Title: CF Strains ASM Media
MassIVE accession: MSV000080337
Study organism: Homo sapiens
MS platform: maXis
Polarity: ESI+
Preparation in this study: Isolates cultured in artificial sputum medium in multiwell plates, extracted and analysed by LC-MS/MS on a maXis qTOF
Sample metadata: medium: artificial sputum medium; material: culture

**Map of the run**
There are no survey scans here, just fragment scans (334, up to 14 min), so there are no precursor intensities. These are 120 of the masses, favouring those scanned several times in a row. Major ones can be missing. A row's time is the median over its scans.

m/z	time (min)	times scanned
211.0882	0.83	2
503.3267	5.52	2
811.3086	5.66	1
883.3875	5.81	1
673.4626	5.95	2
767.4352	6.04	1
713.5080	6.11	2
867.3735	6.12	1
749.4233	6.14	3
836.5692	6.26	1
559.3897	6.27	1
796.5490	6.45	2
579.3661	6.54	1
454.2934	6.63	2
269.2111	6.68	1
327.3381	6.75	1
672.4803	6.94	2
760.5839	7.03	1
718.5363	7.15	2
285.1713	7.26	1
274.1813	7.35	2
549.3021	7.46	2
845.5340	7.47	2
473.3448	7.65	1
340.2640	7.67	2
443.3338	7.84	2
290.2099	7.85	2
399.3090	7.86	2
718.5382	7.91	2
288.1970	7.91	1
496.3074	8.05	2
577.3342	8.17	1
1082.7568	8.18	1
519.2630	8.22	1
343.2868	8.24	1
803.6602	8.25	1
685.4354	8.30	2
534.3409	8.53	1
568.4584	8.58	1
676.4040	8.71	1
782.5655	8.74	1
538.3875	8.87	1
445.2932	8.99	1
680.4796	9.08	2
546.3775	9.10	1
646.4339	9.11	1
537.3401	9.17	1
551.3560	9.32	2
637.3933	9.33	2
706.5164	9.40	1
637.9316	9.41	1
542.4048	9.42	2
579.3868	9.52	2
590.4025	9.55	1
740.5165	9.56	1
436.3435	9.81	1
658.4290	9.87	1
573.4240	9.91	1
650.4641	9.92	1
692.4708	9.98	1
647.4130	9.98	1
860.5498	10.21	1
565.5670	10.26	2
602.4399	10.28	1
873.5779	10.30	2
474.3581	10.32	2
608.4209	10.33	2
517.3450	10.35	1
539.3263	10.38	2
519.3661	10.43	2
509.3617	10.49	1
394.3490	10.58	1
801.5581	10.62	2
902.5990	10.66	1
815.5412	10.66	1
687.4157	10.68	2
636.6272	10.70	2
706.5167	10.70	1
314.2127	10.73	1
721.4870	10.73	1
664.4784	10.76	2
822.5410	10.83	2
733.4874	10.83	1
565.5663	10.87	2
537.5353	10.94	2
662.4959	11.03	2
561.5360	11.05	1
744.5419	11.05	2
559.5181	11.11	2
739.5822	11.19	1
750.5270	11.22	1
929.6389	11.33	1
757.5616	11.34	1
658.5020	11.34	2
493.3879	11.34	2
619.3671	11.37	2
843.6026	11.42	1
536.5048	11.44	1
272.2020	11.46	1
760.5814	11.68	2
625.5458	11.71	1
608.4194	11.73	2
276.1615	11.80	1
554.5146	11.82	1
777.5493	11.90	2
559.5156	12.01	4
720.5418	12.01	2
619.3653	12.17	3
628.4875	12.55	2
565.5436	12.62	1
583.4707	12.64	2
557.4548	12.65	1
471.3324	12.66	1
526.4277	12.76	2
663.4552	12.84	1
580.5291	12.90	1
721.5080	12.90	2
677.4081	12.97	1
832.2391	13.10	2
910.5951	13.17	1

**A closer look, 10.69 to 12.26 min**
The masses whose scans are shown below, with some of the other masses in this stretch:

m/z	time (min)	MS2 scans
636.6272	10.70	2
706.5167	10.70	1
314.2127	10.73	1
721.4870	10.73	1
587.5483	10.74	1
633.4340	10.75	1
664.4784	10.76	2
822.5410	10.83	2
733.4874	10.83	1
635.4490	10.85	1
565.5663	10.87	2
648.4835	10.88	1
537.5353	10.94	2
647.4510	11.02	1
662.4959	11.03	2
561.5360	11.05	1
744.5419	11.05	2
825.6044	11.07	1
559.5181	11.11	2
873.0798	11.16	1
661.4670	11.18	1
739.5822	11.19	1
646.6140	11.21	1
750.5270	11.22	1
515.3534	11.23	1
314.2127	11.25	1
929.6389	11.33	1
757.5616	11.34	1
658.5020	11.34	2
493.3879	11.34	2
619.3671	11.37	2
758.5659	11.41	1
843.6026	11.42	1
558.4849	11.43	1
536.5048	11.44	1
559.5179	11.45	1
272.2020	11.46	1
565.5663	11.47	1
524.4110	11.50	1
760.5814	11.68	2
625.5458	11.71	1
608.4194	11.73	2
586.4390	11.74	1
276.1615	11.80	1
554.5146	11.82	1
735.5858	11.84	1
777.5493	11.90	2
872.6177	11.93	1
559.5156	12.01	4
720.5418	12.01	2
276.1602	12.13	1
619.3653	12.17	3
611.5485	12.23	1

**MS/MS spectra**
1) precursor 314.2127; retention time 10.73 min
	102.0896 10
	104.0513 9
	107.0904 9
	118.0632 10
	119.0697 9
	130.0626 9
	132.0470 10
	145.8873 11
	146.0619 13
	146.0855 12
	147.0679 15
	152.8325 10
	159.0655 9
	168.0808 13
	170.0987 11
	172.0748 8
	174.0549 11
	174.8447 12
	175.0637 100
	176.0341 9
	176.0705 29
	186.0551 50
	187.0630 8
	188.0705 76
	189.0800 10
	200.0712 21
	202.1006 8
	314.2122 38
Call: C20H28NO2+; most likely C20H27NO2 as [M+H]+. No structure assigned. (p = 0.75). Class: Quinolines and derivatives.
Fragment ions: 314.2122: precursor | 200.0712: C12H10NO2+ (C8H18 lost) | 188.0705: C11H10NO2+ (C9H18 lost) | 186.0551: C11H8NO2+ (C9H20 lost) | 176.0705: C10H10NO2+ (C10H18 lost) | 174.0549: C10H8NO2+ (C10H20 lost) | 172.0748: C11H10NO+ (C9H18O lost) | 168.0808: C12H10N+ (C8H18O2 lost)

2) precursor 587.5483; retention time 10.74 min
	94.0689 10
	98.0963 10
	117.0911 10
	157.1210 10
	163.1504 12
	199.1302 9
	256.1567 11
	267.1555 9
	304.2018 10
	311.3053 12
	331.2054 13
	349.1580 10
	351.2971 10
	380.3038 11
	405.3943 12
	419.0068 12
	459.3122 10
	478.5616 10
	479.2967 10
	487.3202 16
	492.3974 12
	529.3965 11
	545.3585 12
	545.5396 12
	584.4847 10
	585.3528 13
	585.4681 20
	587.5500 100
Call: Tentative composition C36H72N2NaO2+. This ion alone may not settle the call.

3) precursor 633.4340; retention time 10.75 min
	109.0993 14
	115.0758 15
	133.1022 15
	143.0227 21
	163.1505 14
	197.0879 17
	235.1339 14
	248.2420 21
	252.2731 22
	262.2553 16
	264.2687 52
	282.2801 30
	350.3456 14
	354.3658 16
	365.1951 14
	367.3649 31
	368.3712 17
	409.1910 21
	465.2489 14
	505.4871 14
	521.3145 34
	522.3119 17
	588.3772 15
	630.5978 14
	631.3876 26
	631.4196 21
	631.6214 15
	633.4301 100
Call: Losses from the precursor: C2H7N to 588.3772. By mass alone: 133.1022 C10H13+.

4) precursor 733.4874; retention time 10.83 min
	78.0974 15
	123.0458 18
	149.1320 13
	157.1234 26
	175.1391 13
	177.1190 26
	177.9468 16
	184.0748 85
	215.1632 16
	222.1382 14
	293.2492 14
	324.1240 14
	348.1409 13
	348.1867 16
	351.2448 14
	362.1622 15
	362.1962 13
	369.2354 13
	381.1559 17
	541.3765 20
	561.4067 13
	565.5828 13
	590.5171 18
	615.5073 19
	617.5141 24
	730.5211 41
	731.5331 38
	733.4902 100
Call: By mass alone: 157.1234 C9H17O2+.

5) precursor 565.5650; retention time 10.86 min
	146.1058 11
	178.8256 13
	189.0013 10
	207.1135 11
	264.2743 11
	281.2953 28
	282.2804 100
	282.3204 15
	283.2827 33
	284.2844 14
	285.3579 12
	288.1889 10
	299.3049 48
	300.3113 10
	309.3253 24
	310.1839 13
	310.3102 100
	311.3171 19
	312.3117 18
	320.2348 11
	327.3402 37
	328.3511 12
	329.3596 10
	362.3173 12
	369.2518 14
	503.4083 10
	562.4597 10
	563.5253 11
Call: Tentative composition C36H73N2O2+. (p = 0.57).
Chance of each structure for C36H72N2O2 [M+H]+: N-[2-(hexadecanoylamino)ethyl]octadecanamide, CCCCCCCCCCCCCCCCCC(=O)NCCNC(=O)CCCCCCCCCCCCCCC: 29% | N-[4-(hexadecanoylamino)butyl]hexadecanamide, CCCCCCCCCCCCCCCC(=O)NCCCCNC(=O)CCCCCCCCCCCCCCC: 7% | something else: 64%
Fragment ions: 310.3102: C20H40NO+ | 309.3253: C20H41N2+ | 299.3049: C18H39N2O+ | 282.2804: C18H36NO+ | 281.2953: C18H37N2+

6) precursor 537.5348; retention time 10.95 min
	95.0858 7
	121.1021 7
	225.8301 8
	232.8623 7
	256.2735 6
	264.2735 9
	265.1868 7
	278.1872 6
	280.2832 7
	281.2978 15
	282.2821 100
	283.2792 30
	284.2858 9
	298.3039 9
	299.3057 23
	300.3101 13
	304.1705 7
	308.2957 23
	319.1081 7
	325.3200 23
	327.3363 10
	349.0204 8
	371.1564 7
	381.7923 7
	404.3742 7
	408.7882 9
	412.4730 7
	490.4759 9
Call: Tentative composition C34H69N2O2+. Much of the strong signal is not assigned to this ion.

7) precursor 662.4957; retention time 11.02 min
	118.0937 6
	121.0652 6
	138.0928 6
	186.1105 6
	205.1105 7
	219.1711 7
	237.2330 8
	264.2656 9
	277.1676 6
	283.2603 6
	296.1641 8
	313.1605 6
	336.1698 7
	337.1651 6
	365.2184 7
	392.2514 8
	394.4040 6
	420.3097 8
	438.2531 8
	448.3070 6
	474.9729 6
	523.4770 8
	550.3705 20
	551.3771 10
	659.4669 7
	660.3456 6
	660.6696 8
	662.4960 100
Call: Tentative composition C37H69NNaO7+. This ion alone may not settle the call. (p = 0.78).
Fragment ions: 662.4960: precursor | 550.3705: C29H53NNaO7+ (C8H16 lost) | 448.3070: C24H43NNaO5+ | 394.4040: C26H52NO+ | 264.2656: C16H35NNa+ | 219.1711: C13H24NaO+ | 186.1105: C7H17NNaO3+ | 121.0652: C8H9O+

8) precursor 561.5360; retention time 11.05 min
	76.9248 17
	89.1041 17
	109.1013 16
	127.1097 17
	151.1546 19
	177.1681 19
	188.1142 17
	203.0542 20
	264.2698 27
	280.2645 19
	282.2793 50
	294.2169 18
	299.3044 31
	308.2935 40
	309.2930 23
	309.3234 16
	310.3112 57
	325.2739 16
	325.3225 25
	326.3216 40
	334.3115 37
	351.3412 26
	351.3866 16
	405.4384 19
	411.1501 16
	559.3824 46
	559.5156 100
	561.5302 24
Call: Ranked ion formulas (unconfirmed): C36H69N2O2+, score 0.44. By mass alone: 109.1013 C8H13+.

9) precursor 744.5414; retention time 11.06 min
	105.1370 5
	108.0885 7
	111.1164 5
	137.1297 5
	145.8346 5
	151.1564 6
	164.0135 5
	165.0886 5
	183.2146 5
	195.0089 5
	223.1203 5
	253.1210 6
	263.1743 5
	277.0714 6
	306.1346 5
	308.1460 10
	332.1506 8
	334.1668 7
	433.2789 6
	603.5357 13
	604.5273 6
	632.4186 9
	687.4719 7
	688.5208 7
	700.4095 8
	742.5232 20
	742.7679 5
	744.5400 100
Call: Ranked ion formulas (unconfirmed): C44H74NO8+, score 0.20. By mass alone: 111.1164 C8H15+.

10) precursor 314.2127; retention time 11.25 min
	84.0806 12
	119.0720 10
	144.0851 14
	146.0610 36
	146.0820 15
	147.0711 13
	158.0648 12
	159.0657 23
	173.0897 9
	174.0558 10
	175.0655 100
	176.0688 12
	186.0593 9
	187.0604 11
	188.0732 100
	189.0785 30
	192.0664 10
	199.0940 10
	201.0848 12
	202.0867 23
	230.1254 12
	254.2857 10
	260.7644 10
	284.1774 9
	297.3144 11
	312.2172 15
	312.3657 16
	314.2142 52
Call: C20H28NO2+; most likely C20H27NO2 as [M+H]+. No structure assigned. Much of the strong signal is not assigned to this ion.

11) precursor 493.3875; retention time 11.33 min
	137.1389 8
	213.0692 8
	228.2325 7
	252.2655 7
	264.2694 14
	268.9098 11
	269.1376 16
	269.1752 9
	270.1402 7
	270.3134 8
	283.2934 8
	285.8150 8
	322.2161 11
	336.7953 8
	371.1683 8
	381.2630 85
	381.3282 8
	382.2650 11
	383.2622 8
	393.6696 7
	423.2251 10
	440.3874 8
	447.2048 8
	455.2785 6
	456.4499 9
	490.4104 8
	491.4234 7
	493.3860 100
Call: C28H54NaO5+; most likely C28H54O5 as [M+Na]+. No structure assigned. This scan alone may not settle the call. (p = 0.78).
Chance of each structure for C28H54O5 [M+Na]+: 2-ethylhexyl 6-[6-(2-ethylhexoxy)-6-oxohexoxy]hexanoate, CCCCC(CC)COC(=O)CCCCCOCCCCCC(=O)OCC(CC)CCCC: 17% | something else: 83%
Fragment ions: 493.3860: precursor | 381.2630: C20H38NaO5+ (C8H16 lost) | 269.1752: C15H25O4+

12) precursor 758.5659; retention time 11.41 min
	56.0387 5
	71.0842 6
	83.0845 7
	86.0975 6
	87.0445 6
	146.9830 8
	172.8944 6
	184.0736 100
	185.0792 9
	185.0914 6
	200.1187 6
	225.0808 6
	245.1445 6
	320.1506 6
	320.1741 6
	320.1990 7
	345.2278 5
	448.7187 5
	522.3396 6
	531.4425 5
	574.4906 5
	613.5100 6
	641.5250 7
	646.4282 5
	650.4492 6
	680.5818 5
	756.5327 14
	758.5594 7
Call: Probably PC 34:2, C42H80NO8P, as [M+H]+. (p = 0.74).
Fragment ions: 641.5250: C38H74O5P+ (C4H7NO3 lost) | 531.4425: C34H59O4+ | 320.1506: C17H22NO5+ | 184.0736: C5H15NO4P+ | 146.9830: C4H4O4P+ | 87.0445: C4H7O2+ | 86.0975: C5H12N+ | 83.0845: C6H11+ | 71.0842: C5H11+

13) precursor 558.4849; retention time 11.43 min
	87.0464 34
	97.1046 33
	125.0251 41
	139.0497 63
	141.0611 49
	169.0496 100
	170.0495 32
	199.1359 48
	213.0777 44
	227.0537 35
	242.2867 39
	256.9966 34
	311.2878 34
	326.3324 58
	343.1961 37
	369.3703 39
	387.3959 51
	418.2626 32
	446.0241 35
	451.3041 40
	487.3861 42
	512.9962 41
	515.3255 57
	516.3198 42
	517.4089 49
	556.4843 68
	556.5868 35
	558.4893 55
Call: Tentative composition C34H65NNaO3+. This ion alone may not settle the call. Much of the strong signal is not assigned to this ion.

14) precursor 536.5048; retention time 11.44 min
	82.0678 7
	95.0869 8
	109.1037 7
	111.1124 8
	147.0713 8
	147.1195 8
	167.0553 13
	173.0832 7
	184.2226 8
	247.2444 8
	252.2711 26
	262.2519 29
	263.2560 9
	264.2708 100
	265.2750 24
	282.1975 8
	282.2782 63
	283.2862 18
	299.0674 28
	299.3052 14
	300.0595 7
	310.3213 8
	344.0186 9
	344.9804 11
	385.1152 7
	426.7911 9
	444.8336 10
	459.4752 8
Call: Fragments are those of a ceramide. Mass fits Cer 18:1;O2/16:1, C34H65NO3, as [M+H]+.
Fragment ions: 282.2782: C18H36NO+ | 264.2708: C18H34N+ | 262.2519: C18H32N+ | 95.0869: C7H11+

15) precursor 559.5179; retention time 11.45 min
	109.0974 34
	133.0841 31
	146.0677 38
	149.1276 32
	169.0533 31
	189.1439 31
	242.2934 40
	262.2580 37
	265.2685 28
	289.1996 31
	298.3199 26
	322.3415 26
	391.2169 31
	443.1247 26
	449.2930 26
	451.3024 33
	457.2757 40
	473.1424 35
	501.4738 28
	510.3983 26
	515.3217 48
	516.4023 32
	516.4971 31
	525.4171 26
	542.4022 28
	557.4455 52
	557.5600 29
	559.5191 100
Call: Tentative composition C34H68N2NaO2+. This ion alone may not settle the call. Much of the strong signal is not assigned to this ion.

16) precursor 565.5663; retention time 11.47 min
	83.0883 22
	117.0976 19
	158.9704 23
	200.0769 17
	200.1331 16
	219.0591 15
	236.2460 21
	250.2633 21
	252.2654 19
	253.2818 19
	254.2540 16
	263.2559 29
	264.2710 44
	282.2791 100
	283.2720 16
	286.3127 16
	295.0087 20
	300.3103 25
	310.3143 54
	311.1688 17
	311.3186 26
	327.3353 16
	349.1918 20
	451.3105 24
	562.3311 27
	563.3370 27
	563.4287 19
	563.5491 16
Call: Tentative composition C36H73N2O2+. Much of the strong signal is not assigned to this ion.

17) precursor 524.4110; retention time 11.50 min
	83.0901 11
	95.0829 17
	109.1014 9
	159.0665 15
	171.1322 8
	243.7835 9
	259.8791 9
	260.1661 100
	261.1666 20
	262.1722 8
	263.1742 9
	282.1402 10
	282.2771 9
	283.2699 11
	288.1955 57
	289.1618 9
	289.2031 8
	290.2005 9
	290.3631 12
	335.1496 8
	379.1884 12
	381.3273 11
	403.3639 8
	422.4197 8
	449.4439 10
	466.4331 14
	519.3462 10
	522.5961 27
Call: Tentative composition C34H54NO3+. This scan alone may not settle the call.

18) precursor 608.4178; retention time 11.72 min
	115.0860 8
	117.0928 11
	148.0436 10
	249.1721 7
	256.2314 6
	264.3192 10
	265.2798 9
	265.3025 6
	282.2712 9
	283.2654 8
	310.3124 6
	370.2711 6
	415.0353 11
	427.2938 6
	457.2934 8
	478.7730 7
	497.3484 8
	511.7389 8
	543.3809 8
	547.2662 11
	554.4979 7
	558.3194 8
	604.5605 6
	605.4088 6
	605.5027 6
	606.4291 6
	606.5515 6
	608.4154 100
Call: Tentative composition C38H55N3NaO2+. This ion alone may not settle the call.

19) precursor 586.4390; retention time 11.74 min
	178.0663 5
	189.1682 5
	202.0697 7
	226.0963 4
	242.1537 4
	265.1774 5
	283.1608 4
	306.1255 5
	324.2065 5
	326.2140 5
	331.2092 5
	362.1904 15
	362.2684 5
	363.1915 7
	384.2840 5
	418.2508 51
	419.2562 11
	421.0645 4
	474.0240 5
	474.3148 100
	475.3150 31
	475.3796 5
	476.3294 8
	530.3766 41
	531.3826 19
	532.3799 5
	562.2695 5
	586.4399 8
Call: C36H61NO3P+; most likely C36H60NO3P as [M+H]+. No structure assigned. (p = 0.79). Class: Benzene and substituted derivatives.
Chance of each structure for C36H60NO3P [M+H]+: CCCCN(CCCC)P(=O)(Oc1ccc(C(C)(C)C)cc1C(C)(C)C)Oc1ccc(C(C)(C)C)cc1C(C)(C)C (in silico): 11% | CC(C)(C)c1cc(C(C)(C)C)c(OP(N)(=O)Oc2c(C(C)(C)C)cc(C(C)(C)C)cc2C(C)(C)C)c(C(C)(C)C)c1 (in silico): 3% | something else: 86%
Fragment ions: 586.4399: precursor | 530.3766: C32H53NO3P+ (C4H8 lost) | 476.3294: C28H47NO3P+ (C8H14 lost) | 474.3148: C28H45NO3P+ (C8H16 lost) | 418.2508: C24H37NO3P+ (C12H24 lost) | 362.1904: C20H29NO3P+ | 178.0663: C13H8N+

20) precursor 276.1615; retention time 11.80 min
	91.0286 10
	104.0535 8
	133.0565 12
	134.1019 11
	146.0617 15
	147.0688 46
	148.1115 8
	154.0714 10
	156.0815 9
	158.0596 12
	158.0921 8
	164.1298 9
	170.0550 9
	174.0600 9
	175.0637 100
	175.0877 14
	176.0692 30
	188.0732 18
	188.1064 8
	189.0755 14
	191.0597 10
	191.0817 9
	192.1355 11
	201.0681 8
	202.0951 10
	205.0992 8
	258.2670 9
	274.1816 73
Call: Tentative composition C16H22NO3+. This scan alone may not settle the call.

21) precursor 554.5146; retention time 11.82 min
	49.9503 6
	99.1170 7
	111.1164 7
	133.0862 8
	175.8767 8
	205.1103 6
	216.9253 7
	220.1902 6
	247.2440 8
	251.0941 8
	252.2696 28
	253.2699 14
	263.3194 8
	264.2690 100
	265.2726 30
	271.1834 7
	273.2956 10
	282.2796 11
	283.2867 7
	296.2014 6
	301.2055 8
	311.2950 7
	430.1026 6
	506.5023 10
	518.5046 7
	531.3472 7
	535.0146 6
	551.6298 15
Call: Probably Cer 34:1;O3, C34H67NO4, as [M+H]+. (p = 0.74).
Fragment ions: 311.2950: C20H39O2+ | 282.2796: C18H36NO+ | 264.2690: C18H34N+ | 252.2696: C17H34N+ | 247.2440: C18H31+ | 220.1902: C11H26NO3+ | 111.1164: C8H15+ | 99.1170: C7H15+

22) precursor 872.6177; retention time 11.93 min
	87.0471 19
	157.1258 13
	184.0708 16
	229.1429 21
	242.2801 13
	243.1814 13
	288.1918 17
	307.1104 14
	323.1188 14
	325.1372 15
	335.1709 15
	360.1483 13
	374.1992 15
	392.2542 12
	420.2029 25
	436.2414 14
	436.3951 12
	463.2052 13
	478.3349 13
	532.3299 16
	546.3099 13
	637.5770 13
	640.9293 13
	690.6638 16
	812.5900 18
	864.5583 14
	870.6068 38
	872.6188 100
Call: Tentative composition C51H87NO8P+. (p = 0.57).
Fragment ions: 872.6188: precursor | 812.5900: C49H83NO6P+ (C2H4O2 lost) | 637.5770: C40H77O5+ | 392.2542: C19H39NO5P+ | 374.1992: C21H28NO5+ | 229.1429: C12H21O4+

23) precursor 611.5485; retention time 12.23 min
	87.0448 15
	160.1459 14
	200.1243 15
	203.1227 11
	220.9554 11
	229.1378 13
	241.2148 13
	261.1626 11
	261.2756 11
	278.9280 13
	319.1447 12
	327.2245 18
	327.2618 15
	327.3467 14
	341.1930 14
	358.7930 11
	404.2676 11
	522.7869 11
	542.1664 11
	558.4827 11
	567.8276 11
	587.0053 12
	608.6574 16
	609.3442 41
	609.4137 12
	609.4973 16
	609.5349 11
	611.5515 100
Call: By mass alone: 160.1459 C7H18N3O+, 87.0448 C4H7O2+.

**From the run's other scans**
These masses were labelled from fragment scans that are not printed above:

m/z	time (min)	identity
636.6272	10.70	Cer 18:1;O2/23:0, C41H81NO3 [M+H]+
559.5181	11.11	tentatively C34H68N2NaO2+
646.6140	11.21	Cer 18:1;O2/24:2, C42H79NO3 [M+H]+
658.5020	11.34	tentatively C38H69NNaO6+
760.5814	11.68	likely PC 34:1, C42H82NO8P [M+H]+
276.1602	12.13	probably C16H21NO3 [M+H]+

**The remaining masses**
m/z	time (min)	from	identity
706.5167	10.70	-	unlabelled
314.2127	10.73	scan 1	probably C20H27NO2 [M+H]+
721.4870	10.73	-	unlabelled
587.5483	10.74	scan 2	tentatively C36H72N2NaO2+
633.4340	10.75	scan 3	unlabelled
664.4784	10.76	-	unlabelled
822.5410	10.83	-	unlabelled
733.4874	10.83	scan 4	unlabelled
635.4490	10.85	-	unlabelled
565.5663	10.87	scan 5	tentatively C36H73N2O2+
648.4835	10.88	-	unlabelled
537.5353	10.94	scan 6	tentatively C34H69N2O2+ (the spectrum may be mixed)
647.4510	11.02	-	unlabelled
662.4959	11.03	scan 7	tentatively C37H69NNaO7+
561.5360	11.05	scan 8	unlabelled
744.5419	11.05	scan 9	unlabelled
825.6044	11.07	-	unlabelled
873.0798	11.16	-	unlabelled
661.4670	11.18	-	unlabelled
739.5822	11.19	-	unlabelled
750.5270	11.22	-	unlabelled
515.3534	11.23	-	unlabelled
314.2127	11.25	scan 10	probably C20H27NO2 [M+H]+ (the spectrum may be mixed)
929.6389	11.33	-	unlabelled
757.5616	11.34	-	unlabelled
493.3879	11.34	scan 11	probably C28H54O5 [M+Na]+
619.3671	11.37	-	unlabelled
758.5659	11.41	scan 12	likely PC 34:2, C42H80NO8P [M+H]+
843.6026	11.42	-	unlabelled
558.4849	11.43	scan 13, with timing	probably [M+Na]+ of the molecule that gives 536.5048 (Cer 18:1;O2/16:1)
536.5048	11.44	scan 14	Cer 18:1;O2/16:1, C34H65NO3 [M+H]+
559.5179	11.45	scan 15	tentatively C34H68N2NaO2+ (the spectrum may be mixed)
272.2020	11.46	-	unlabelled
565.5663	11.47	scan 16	tentatively C36H73N2O2+ (the spectrum may be mixed)
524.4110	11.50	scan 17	tentatively C34H54NO3+
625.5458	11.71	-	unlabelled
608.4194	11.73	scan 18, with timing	tentatively C38H55N3NaO2+, though it may just be [M+Na]+ of the molecule that gives 586.4390 (C36H60NO3P)
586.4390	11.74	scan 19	probably C36H60NO3P [M+H]+
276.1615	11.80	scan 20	tentatively C16H22NO3+
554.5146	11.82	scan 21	likely Cer 34:1;O3, C34H67NO4 [M+H]+
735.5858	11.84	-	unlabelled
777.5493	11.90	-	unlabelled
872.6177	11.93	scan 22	tentatively C51H87NO8P+
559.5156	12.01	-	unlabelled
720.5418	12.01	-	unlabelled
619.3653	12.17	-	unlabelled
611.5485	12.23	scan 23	unlabelled

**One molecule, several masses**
- At 11.44 min, 2 masses probably come from one molecule, Cer 18:1;O2/16:1 (C34H65NO3): 536.5048 [M+H]+ and 558.4849 [M+Na]+.